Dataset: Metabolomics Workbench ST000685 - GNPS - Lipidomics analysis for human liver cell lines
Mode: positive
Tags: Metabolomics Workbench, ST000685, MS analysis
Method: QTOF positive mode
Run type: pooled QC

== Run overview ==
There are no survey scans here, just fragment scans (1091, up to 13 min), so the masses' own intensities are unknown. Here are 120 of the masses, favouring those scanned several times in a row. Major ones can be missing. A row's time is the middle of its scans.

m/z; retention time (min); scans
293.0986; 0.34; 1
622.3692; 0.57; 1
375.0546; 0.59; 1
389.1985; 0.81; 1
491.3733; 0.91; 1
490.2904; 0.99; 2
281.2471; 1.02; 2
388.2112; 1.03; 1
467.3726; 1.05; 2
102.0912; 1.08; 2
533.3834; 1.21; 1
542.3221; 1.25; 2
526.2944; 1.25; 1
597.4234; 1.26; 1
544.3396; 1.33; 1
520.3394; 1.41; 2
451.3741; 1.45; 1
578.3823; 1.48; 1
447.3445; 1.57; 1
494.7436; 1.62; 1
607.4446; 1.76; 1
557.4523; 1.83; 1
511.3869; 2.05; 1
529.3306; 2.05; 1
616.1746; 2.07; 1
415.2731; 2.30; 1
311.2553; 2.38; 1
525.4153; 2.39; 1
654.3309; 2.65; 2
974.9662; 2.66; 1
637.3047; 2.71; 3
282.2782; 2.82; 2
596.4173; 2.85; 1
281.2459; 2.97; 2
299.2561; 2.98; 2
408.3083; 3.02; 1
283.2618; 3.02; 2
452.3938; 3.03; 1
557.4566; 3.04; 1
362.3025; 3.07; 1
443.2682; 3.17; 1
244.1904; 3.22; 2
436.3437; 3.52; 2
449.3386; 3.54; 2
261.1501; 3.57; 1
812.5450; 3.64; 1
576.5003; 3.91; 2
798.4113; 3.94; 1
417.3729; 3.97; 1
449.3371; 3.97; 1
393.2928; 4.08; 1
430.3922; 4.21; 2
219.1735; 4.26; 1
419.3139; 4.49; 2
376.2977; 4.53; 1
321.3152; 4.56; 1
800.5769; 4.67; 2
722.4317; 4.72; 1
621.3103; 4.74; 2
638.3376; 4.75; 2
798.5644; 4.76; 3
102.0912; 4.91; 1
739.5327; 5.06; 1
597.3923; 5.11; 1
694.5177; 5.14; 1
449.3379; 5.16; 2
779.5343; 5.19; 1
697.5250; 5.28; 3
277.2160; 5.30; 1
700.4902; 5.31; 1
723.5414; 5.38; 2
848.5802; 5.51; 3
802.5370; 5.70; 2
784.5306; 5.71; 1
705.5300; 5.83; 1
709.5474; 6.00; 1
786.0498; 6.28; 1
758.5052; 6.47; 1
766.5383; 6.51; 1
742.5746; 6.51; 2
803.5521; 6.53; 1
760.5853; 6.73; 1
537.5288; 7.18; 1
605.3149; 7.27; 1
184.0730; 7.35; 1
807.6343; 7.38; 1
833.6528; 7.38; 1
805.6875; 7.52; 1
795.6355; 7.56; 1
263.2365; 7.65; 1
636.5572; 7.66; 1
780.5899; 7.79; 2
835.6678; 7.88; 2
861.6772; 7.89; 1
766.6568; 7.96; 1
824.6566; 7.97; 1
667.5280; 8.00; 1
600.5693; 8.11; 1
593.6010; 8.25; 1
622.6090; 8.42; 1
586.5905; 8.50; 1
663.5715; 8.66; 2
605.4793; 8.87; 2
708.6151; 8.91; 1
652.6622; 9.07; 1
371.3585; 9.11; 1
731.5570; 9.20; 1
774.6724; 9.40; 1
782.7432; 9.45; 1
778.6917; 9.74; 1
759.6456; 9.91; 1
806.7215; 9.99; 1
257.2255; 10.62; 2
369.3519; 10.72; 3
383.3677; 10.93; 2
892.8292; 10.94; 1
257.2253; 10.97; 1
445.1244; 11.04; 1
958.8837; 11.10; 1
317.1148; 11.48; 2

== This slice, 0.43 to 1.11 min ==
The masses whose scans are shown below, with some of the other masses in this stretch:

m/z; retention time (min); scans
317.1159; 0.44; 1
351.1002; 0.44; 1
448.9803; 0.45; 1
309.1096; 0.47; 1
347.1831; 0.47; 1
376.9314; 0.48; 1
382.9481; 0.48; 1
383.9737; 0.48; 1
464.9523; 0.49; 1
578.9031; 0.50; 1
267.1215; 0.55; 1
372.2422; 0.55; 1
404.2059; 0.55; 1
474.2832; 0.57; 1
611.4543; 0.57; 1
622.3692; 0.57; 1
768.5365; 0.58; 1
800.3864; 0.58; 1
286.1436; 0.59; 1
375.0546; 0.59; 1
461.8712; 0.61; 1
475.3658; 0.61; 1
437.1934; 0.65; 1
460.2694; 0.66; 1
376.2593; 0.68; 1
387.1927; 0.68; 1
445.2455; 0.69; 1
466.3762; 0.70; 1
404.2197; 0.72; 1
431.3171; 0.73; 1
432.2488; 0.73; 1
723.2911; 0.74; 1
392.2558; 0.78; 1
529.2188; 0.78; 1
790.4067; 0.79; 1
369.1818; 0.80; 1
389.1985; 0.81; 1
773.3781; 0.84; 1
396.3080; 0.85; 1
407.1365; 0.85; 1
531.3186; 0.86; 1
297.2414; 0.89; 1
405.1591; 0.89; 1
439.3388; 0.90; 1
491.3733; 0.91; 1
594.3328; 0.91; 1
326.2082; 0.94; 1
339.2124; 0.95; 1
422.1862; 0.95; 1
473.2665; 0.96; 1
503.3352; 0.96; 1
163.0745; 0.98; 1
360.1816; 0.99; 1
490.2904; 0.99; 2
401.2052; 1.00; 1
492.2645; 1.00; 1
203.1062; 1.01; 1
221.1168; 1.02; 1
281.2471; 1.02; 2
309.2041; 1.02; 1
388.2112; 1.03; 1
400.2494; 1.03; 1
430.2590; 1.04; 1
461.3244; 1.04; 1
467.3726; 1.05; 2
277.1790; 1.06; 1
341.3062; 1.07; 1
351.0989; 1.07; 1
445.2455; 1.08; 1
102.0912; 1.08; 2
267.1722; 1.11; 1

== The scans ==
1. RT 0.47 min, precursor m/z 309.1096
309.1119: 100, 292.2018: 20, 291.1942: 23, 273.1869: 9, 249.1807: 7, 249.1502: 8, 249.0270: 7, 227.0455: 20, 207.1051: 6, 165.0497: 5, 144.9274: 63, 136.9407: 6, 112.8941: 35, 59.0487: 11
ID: Fragments with one fitting formula: 59.0487 C3H7O+. Formula: undetermined. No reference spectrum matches.

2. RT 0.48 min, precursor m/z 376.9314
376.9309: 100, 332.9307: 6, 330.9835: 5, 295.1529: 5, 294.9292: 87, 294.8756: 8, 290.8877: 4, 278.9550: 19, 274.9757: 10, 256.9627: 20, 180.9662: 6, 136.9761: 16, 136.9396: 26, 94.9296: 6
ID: Likely inorganic or metal-containing ion. Confidence 0.80.

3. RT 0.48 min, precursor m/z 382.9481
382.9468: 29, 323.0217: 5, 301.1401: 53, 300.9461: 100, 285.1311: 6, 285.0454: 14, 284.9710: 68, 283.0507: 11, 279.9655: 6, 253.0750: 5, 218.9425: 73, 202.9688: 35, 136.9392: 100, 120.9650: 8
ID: Likely inorganic or metal-containing ion. Confidence 0.80.

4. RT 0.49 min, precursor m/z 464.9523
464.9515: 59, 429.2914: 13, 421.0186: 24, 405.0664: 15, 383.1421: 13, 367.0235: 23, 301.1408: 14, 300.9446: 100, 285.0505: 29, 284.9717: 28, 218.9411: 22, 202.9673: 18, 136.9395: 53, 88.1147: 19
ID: Likely inorganic or metal-containing ion. This scan alone may not settle the call. Confidence 0.72.

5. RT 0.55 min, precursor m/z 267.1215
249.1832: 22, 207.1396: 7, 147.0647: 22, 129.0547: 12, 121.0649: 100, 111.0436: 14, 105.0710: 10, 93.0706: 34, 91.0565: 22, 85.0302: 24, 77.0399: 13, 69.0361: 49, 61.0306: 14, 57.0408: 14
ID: Fragments with one fitting formula: 93.0706 C7H9+. Formula: undetermined. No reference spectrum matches.

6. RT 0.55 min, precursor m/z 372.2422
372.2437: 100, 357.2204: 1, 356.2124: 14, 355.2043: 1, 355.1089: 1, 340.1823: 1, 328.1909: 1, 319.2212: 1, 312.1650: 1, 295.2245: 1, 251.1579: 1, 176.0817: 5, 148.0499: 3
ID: [M]+ of C25H30N3, probably Gentian violet cation, CN(C)c1ccc(C(=C2C=CC(=[N+](C)C)C=C2)c2ccc(N(C)C)cc2)cc1. Confidence 0.72.
Candidates, with the chance of each: Gentian violet cation, CN(C)c1ccc(C(=C2C=CC(=[N+](C)C)C=C2)c2ccc(N(C)C)cc2)cc1 as [M]+, p=72% | methylrosaniline, CN(C)c1ccc(C(O)(c2ccc(N(C)C)cc2)c2ccc(N(C)C)cc2)cc1 as [M+H-H2O]+, p=6% | not listed, p=22%

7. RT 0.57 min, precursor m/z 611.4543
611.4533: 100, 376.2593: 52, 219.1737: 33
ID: Candidate ion formulas, none certain: C35H63O8+ 0.12. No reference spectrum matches.

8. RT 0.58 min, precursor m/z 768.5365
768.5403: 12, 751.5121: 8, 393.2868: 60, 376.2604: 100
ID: Tentative composition C42H70N7O6+. Another ion of the same compound would help confirm this. Confidence 0.65.

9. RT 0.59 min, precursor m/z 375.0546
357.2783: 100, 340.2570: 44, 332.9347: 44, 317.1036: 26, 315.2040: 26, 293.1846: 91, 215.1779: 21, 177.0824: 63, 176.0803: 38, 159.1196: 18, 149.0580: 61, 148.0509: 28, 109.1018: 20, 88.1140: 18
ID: Fragments with one fitting formula: 109.1018 C8H13+. Formula: undetermined. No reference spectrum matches.

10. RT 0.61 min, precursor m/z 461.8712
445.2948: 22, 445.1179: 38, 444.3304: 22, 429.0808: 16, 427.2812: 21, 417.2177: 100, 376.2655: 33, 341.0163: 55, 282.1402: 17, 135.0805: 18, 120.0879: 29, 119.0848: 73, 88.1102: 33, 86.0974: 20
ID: Fragments with one fitting formula: 119.0848 C9H11+, 86.0974 C5H12N+. Possible markers: 86.0974 (leucine or isoleucine immonium). Formula: undetermined. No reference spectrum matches.

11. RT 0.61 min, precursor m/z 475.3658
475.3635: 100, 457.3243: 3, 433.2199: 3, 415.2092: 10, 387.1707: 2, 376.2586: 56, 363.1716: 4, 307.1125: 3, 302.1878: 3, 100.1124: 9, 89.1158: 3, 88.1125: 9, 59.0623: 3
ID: Fragments with one fitting formula: 100.1124 C6H14N+, 88.1125 C5H14N+. Formula: undetermined. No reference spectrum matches.

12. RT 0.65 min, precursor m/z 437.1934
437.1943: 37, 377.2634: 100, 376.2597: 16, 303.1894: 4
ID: Tentative composition C24H30NaO6+. Much of the strong signal is not assigned to this ion.

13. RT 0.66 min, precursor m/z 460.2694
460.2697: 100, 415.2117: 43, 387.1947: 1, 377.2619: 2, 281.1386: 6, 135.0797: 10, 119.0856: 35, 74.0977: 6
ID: Mass differences fit C2H7N to 415.2117. Fragments: 415.2117 C24H31O6+, 281.1386 C15H21O5+, 135.0797 C9H11O+, 119.0856 C9H11+. Tentative composition C26H38NO6+. Confidence 0.59.

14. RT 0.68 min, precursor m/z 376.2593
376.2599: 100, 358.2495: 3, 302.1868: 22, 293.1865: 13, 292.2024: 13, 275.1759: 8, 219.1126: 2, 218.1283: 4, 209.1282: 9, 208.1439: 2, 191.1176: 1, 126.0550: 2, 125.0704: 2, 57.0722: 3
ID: The ion is C21H34N3O3+. Confidence 0.94.

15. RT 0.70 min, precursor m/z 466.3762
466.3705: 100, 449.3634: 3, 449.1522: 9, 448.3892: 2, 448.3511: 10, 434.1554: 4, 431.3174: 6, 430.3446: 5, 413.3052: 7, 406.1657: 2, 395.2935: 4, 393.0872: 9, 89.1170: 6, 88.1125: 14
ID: Fragments with one fitting formula: 88.1125 C5H14N+. Formula: undetermined. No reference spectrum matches.

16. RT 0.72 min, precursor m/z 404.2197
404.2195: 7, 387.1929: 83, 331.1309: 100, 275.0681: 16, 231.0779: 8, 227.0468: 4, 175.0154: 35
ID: Likely metal adduct ion. Confidence 0.57.

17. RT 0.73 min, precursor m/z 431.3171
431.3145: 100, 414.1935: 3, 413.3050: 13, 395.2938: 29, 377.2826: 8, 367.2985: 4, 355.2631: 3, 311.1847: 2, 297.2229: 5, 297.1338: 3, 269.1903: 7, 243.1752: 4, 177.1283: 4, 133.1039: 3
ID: Fragments: 413.3050 C27H41O3+, 395.2938 C27H39O2+, 377.2826 C27H37O+, 269.1903 C19H25O+. The ion is C27H43O4+. Confidence 1.00. Likely class: Steroids and steroid derivatives.

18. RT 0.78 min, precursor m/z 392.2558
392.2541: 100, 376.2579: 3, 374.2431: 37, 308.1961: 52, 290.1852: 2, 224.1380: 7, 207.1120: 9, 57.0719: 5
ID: Mass differences fit H2O to 374.2431. Fragments: 374.2431 C21H32N3O3+, 308.1961 C16H26N3O3+. Ion C21H34N3O4+, likely [M+H]+ of C21H33N3O4; structure open. Confidence 0.74.
Candidates for C21H33N3O4 [M+H]+, with the chance of each: CC(C)(C)C(=O)Nc1cc(NC(=O)C(C)(C)C)c(O)c(NC(=O)C(C)(C)C)c1 (in silico), p=19% | not listed, p=81%

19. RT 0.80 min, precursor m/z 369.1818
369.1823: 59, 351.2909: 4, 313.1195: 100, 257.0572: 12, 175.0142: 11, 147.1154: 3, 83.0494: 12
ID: Mass differences fit C4H8 to 313.1195. Assigned ions: 313.1195 C17H17N2O4+, 257.0572 C13H9N2O4+, 83.0494 C5H7O+. Tentative composition C21H25N2O4+. Confidence 0.73.

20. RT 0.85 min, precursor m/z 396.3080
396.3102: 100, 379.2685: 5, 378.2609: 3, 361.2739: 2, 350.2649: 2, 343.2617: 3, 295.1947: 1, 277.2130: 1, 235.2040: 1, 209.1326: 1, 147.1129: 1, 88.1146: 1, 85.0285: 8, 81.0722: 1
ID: Mass differences fit C2H6O to 350.2649. Fragments with one fitting formula: 85.0285 C4H5O2+. Candidate ion formulas, none certain: C23H42NO4+ 0.17. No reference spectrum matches.

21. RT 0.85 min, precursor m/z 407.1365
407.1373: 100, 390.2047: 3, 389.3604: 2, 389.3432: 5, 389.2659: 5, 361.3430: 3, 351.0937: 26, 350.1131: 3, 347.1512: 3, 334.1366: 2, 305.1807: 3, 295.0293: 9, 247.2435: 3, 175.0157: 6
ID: Tentative composition C21H24KN2O4+. Another ion of the same compound would help confirm this.

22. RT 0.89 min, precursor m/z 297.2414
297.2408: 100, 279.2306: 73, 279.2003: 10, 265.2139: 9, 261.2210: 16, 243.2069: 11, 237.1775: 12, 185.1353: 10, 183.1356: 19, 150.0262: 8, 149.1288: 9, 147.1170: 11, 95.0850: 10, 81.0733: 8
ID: Peaks explained: 279.2306 C18H31O2+, 261.2210 C18H29O+, 147.1170 C11H15+, 95.0850 C7H11+. The ion is C18H33O3+. Confidence 0.99.

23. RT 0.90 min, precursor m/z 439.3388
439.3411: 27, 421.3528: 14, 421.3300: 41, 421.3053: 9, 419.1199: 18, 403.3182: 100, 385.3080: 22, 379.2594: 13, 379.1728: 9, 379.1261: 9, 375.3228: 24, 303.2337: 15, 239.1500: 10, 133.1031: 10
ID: Mass differences fit 2 H2O to 403.3182, 3 H2O to 385.3080, CH2O2 + H2O to 375.3228. Candidate ion formulas, none certain: C26H47O5+ 0.69. The first would be C26H46O5 as [M+H]+. Under C26H47O5+: assigned ions: 421.3300 C26H45O4+, 403.3182 C26H43O3+, 385.3080 C26H41O2+, 375.3228 C25H43O2+. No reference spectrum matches.

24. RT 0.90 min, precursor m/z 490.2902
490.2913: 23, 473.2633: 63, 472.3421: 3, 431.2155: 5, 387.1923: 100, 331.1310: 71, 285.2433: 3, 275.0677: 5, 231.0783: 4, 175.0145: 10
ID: Mass differences fit NH3 to 473.2633. The ion is C22H46NNaO7P+. This scan alone may not settle the call.

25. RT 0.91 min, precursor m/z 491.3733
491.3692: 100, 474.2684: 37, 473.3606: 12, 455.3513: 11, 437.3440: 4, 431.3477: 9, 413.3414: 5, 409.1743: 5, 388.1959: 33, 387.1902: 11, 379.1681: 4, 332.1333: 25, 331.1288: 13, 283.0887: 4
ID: Mass differences fit H2O to 473.3606, 2 H2O to 455.3513. Formula: undetermined. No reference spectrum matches.

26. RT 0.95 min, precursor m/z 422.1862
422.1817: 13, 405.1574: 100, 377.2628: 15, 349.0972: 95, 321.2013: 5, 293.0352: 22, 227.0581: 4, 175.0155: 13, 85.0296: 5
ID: Mass differences fit NH3 to 405.1574. Candidate ion formulas, none certain: C22H29N3NaO2S+ 0.10. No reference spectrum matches.

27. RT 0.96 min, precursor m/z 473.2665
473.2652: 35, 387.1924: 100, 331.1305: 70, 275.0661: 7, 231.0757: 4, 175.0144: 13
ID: Candidate ion formulas, none certain: C26H37N2O6+ 0.10. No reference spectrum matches.

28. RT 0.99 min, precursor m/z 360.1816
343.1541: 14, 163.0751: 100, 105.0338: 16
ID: Mass differences fit NH3 to 343.1541. Assigned ions: 343.1541 C20H23O5+, 163.0751 C10H11O2+, 105.0338 C7H5O+. [M+NH4]+ of C20H22O5; a weak lead is Di(propylene glycol) dibenzoate, CC(COCC(C)OC(=O)c1ccccc1)OC(=O)c1ccccc1 or something close to it. Confidence 0.64.
Candidates for C20H22O5 [M+NH4]+, with the chance of each: Di(propylene glycol) dibenzoate, CC(COCC(C)OC(=O)c1ccccc1)OC(=O)c1ccccc1, p=29% | 2-(2-benzoyloxypropoxy)propyl benzoate, CC(COC(=O)c1ccccc1)OCC(C)OC(=O)c1ccccc1, p=10% | 2-(1-benzoyloxypropan-2-yloxy)propyl benzoate, CC(COC(=O)c1ccccc1)OC(C)COC(=O)c1ccccc1, p=8% | 3-(3-benzoyloxypropoxy)propyl benzoate, O=C(OCCCOCCCOC(=O)c1ccccc1)c1ccccc1, p=7% | not listed, p=46%

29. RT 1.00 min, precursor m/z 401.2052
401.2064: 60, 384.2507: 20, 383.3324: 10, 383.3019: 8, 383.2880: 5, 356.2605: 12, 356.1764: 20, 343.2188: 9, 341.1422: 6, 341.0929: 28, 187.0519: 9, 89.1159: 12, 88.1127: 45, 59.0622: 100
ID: Tentative composition C22H29N2O5+. Another ion of the same compound would help confirm this.

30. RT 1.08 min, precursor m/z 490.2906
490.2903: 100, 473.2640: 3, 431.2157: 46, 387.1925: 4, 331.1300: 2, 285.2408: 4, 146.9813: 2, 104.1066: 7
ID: Fragments: 431.2157 C19H37NaO7P+, 285.2408 C17H33O3+, 146.9813 C2H5NaO4P+, 104.1066 C5H14NO+. C22H46NO7P, [M+Na]+: LPC 14:0 or an isomer (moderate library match).

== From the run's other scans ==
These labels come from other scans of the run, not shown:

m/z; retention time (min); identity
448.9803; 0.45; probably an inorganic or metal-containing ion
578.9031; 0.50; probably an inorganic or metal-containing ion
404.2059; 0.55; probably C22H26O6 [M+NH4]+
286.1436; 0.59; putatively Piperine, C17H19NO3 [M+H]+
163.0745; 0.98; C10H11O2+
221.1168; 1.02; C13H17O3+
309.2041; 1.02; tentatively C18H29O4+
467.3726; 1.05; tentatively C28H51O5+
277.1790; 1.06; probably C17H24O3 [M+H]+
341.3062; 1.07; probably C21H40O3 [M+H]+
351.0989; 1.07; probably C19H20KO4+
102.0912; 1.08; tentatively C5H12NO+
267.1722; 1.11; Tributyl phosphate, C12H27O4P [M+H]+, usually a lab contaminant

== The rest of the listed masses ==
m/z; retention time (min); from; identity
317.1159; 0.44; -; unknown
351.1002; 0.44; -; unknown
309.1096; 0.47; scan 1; unknown
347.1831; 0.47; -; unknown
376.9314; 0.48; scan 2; probably an inorganic or metal-containing ion
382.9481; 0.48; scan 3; probably an inorganic or metal-containing ion
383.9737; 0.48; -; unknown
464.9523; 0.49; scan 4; probably an inorganic or metal-containing ion
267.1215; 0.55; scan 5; unknown
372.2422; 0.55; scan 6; likely Gentian violet cation, C25H30N3 [M]+, usually a lab contaminant
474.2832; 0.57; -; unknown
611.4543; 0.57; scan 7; unknown
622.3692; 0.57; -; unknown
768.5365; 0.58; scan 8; tentatively C42H70N7O6+
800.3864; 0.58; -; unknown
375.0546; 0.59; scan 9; unknown
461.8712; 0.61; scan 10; unknown
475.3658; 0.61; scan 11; unknown
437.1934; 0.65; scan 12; tentatively C24H30NaO6+ (the spectrum may be mixed)
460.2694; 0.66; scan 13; tentatively C26H38NO6+
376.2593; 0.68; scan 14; C21H34N3O3+
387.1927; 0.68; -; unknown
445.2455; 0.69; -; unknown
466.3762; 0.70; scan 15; unknown
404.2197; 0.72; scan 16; probably a metal adduct ion
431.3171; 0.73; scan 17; C27H43O4+
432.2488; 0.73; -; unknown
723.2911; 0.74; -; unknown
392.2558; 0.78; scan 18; probably C21H33N3O4 [M+H]+
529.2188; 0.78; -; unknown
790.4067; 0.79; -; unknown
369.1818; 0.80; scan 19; tentatively C21H25N2O4+
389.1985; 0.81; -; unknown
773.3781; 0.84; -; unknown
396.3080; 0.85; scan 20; unknown
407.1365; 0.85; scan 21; tentatively C21H24KN2O4+
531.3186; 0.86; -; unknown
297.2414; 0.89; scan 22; C18H33O3+
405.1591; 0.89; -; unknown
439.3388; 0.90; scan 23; unknown
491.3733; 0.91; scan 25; unknown
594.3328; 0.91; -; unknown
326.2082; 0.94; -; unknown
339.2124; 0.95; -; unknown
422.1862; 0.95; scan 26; unknown
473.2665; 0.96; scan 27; unknown
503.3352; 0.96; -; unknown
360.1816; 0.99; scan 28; tentatively Di(propylene glycol) dibenzoate or an isomer, C20H22O5 [M+NH4]+, usually a lab contaminant
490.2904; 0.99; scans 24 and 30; tentatively LPC 14:0 or an isomer, C22H46NO7P [M+Na]+
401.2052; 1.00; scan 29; tentatively C22H29N2O5+
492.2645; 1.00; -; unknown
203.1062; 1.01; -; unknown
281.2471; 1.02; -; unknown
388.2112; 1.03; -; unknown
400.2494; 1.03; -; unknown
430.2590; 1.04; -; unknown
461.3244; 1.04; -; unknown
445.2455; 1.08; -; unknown